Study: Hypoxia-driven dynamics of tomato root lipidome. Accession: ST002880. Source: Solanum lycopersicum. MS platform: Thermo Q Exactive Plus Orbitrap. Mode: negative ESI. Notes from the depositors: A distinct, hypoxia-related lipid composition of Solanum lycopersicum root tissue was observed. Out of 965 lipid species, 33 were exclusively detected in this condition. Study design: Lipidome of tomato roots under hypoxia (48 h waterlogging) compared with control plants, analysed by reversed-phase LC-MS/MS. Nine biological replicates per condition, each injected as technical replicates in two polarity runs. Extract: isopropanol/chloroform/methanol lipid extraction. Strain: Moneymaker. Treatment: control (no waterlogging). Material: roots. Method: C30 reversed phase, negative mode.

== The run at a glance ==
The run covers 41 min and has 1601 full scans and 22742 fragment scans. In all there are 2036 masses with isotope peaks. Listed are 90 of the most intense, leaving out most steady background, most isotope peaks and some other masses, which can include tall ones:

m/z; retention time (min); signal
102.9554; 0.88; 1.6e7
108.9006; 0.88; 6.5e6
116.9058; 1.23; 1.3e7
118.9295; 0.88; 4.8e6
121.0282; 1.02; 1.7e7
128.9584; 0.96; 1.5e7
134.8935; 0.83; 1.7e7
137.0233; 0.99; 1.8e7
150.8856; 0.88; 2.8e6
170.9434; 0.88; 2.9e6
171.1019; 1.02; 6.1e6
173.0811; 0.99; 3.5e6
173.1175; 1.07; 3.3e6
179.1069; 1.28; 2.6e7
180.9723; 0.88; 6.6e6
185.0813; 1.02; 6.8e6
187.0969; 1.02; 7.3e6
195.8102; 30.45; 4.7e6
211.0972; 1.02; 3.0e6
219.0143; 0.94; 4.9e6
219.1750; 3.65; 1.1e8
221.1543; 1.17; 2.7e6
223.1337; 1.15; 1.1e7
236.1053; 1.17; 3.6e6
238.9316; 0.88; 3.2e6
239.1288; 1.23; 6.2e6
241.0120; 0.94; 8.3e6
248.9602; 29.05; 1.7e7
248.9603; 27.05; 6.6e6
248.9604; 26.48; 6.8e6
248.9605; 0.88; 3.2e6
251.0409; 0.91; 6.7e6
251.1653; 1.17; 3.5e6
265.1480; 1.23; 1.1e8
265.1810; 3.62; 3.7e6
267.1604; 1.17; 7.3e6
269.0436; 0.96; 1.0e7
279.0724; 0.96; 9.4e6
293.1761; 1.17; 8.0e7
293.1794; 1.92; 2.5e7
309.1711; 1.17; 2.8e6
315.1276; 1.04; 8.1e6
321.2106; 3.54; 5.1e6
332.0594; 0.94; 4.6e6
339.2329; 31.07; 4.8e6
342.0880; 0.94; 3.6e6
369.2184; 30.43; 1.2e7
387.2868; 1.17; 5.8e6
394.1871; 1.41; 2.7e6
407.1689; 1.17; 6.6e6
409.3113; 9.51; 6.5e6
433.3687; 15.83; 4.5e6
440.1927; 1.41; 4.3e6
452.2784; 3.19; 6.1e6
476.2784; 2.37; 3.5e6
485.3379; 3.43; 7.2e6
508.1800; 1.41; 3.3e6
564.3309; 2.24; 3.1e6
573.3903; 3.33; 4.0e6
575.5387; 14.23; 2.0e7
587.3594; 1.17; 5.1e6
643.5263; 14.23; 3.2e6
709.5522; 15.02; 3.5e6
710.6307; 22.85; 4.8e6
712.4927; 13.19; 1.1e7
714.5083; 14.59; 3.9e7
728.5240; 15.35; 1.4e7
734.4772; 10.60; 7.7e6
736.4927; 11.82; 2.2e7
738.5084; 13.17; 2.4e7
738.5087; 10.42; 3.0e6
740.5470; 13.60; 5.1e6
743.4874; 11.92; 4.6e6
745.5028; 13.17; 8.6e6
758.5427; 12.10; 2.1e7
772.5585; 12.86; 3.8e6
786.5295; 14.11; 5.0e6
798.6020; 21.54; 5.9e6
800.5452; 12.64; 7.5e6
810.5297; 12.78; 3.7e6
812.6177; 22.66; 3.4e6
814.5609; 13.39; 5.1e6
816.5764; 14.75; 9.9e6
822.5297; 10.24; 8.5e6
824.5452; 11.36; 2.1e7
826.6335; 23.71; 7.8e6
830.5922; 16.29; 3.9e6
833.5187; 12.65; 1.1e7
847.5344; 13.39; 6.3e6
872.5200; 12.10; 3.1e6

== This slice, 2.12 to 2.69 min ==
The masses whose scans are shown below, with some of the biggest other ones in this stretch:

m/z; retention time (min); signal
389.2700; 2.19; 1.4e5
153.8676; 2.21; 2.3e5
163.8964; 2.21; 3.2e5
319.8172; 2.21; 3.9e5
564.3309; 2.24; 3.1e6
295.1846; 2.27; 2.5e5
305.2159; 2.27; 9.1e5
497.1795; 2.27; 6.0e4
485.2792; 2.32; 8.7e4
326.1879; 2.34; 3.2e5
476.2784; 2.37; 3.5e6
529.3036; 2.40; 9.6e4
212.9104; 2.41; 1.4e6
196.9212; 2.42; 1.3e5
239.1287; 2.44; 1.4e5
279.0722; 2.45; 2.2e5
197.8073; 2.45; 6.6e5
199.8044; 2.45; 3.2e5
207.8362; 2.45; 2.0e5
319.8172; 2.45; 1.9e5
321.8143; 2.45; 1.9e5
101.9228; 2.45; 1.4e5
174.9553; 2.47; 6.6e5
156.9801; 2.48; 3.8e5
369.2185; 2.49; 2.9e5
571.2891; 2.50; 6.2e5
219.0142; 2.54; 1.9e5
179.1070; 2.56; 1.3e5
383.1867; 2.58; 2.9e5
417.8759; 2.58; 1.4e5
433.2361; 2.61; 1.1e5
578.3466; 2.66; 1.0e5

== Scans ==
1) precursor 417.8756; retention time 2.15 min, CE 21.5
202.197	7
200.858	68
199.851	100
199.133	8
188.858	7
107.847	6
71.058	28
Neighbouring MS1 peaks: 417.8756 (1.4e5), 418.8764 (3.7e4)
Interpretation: Likely inorganic or metal-containing ion. Estimated probability 0.80.

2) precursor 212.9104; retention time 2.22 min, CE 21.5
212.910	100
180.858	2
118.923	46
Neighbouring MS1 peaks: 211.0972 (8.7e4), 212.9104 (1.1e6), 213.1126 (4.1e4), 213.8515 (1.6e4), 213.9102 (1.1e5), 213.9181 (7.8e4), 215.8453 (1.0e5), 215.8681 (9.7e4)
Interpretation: Likely inorganic or metal-containing ion. Estimated probability 0.80.

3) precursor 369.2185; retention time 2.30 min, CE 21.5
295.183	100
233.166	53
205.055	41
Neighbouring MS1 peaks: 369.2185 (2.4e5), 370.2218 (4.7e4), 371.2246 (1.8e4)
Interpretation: Tentative composition C22H29N2O3-.

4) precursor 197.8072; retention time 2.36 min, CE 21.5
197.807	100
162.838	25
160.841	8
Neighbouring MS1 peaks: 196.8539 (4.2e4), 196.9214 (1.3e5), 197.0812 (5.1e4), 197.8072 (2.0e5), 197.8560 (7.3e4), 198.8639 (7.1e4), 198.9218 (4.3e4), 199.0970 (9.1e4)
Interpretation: Likely inorganic or metal-containing ion. This scan alone may not settle the call. Estimated probability 0.78.

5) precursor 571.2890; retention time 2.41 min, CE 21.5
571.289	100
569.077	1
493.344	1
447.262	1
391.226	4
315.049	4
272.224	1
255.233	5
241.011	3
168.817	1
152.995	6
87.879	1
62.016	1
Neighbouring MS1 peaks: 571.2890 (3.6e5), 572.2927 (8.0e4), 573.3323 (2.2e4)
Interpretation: Lipid: LPI 16:0 (C25H49O12P, [M-H]-).
Peak formulas, by exact mass:
- m/z 152.995 C3H6O5P-
- m/z 241.011 C6H10O8P-
- m/z 255.233 C16H31O2-
- m/z 315.049 C9H16O10P-
- m/z 391.226 C19H36O6P- (C6H12O6 lost)
- m/z 571.289 C25H48O12P- (precursor)

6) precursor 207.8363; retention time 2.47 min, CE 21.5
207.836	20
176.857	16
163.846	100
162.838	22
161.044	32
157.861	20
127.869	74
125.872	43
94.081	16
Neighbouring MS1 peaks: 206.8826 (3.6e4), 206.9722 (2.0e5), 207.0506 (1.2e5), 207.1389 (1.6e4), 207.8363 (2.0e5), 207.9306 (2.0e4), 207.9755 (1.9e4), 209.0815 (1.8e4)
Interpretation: Likely inorganic or metal-containing ion. Estimated probability 0.80.

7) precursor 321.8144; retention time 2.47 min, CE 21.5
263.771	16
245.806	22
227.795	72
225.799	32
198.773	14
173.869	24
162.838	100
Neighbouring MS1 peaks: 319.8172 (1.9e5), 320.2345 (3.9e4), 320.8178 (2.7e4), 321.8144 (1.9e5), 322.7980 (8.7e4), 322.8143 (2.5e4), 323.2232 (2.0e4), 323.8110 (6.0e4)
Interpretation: Likely inorganic or metal-containing ion. Estimated probability 0.80.

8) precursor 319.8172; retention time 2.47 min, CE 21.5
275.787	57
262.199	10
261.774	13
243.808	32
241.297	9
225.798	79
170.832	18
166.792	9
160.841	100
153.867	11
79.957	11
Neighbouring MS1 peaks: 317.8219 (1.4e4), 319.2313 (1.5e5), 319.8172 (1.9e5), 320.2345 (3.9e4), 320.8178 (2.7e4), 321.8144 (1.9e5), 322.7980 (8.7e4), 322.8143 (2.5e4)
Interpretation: Likely inorganic or metal-containing ion. Estimated probability 0.80.

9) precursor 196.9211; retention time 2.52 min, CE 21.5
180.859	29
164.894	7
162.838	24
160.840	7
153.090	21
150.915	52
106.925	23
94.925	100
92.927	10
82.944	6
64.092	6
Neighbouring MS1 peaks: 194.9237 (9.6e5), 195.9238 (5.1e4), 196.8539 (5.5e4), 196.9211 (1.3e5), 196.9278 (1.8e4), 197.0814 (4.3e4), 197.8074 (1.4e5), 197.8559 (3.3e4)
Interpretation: Likely inorganic or metal-containing ion. Estimated probability 0.80.

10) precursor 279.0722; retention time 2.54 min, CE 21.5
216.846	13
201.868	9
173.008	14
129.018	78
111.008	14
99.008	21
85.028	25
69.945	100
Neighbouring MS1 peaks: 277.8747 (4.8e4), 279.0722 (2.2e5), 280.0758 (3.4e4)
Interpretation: Tentative composition C10H15O9-.

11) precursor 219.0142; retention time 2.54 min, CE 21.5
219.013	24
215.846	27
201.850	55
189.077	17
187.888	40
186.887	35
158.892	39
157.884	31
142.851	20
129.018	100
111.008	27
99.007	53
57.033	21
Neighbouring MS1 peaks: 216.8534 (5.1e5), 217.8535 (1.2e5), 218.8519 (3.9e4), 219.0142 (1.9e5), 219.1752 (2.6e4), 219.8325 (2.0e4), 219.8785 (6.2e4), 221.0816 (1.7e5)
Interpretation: Tentative composition C7H7O8-.

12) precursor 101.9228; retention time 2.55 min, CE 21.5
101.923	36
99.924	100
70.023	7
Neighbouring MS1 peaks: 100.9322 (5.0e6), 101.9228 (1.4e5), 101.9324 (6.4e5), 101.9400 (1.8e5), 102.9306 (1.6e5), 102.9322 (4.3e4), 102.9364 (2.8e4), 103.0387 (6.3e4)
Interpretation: Likely inorganic or metal-containing ion. Estimated probability 0.80. The spectrum may be mixed.

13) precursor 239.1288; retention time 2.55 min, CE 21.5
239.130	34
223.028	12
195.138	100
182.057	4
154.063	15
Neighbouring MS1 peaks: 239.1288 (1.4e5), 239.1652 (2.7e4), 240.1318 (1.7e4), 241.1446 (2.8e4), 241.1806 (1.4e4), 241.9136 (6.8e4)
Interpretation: C13H19O4-; most likely C13H20O4 as [M-H]-. No structure assigned. This scan alone may not settle the call. Estimated probability 0.74.
Peak formulas, by exact mass:
- m/z 154.063 C8H10O3-•
- m/z 195.138 C12H19O2- (CO2 lost)
- m/z 239.130 C13H19O4- (precursor)

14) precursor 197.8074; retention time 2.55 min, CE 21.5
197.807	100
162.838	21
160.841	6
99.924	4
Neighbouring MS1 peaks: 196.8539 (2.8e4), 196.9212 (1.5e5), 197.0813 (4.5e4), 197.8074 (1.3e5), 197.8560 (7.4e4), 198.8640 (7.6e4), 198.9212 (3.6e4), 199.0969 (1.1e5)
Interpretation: Likely inorganic or metal-containing ion. Estimated probability 0.80. The spectrum may be mixed.

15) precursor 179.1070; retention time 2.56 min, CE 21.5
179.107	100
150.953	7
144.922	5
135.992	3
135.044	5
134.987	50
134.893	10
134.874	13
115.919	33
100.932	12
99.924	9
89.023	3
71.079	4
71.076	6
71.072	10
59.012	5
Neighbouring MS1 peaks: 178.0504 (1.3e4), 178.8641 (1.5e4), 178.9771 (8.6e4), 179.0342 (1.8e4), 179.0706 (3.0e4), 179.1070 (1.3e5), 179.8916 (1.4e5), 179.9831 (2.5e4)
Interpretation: Likely inorganic or metal-containing ion. Estimated probability 0.80. The spectrum may be mixed.

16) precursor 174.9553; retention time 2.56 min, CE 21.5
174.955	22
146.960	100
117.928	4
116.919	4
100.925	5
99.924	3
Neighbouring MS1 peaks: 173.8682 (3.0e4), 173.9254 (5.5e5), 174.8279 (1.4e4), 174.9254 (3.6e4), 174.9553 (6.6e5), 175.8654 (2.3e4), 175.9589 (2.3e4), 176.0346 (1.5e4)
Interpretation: Likely inorganic or metal-containing ion. Estimated probability 0.80.

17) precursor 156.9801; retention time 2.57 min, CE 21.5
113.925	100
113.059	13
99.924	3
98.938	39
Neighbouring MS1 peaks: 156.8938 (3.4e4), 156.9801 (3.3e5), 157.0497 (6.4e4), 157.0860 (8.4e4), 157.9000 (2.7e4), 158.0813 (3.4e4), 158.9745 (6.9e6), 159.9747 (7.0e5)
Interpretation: Likely inorganic or metal-containing ion. Estimated probability 0.80.

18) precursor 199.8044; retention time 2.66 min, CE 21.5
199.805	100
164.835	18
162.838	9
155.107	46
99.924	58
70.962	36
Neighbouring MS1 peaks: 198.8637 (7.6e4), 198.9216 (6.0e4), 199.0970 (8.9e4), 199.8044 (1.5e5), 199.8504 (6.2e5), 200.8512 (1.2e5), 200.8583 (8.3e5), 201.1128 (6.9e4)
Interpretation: Likely inorganic or metal-containing ion. Estimated probability 0.65. The spectrum may be mixed.

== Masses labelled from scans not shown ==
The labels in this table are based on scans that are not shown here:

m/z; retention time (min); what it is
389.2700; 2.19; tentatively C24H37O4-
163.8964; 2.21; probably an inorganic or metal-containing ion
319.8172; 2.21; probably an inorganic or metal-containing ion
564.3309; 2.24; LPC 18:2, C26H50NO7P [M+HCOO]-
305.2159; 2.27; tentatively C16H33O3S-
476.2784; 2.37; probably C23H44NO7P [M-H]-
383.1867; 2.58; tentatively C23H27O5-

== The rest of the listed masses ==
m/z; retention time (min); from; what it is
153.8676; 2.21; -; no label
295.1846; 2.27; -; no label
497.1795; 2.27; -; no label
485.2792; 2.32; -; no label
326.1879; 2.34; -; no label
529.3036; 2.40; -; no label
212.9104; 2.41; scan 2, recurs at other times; probably an inorganic or metal-containing ion (perhaps background, or a peak's tail)
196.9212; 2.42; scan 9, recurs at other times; probably an inorganic or metal-containing ion (perhaps background, or a peak's tail)
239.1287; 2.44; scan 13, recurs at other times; probably C13H20O4 [M-H]- (perhaps background, or a peak's tail)
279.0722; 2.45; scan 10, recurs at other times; tentatively C10H15O9- (perhaps background, or a peak's tail)
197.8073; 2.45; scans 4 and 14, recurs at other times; probably an inorganic or metal-containing ion (perhaps background, or a peak's tail)
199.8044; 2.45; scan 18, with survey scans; probably an isotope peak of 197.8073
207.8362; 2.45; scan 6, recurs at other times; probably an inorganic or metal-containing ion (perhaps background, or a peak's tail)
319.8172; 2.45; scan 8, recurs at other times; probably an inorganic or metal-containing ion (perhaps background, or a peak's tail)
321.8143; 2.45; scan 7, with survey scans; probably an isotope peak of 319.8172
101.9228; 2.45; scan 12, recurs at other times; probably an inorganic or metal-containing ion (perhaps background, or a peak's tail)
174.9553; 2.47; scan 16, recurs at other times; probably an inorganic or metal-containing ion (perhaps background, or a peak's tail)
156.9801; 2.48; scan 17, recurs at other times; probably an inorganic or metal-containing ion (perhaps background, or a peak's tail)
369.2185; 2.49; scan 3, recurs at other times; tentatively C22H29N2O3- (perhaps background, or a peak's tail)
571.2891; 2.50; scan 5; LPI 16:0, C25H49O12P [M-H]-
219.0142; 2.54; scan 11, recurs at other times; tentatively C7H7O8- (perhaps background, or a peak's tail)
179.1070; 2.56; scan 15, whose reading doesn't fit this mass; no label
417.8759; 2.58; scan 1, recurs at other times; probably an inorganic or metal-containing ion (perhaps background, or a peak's tail)
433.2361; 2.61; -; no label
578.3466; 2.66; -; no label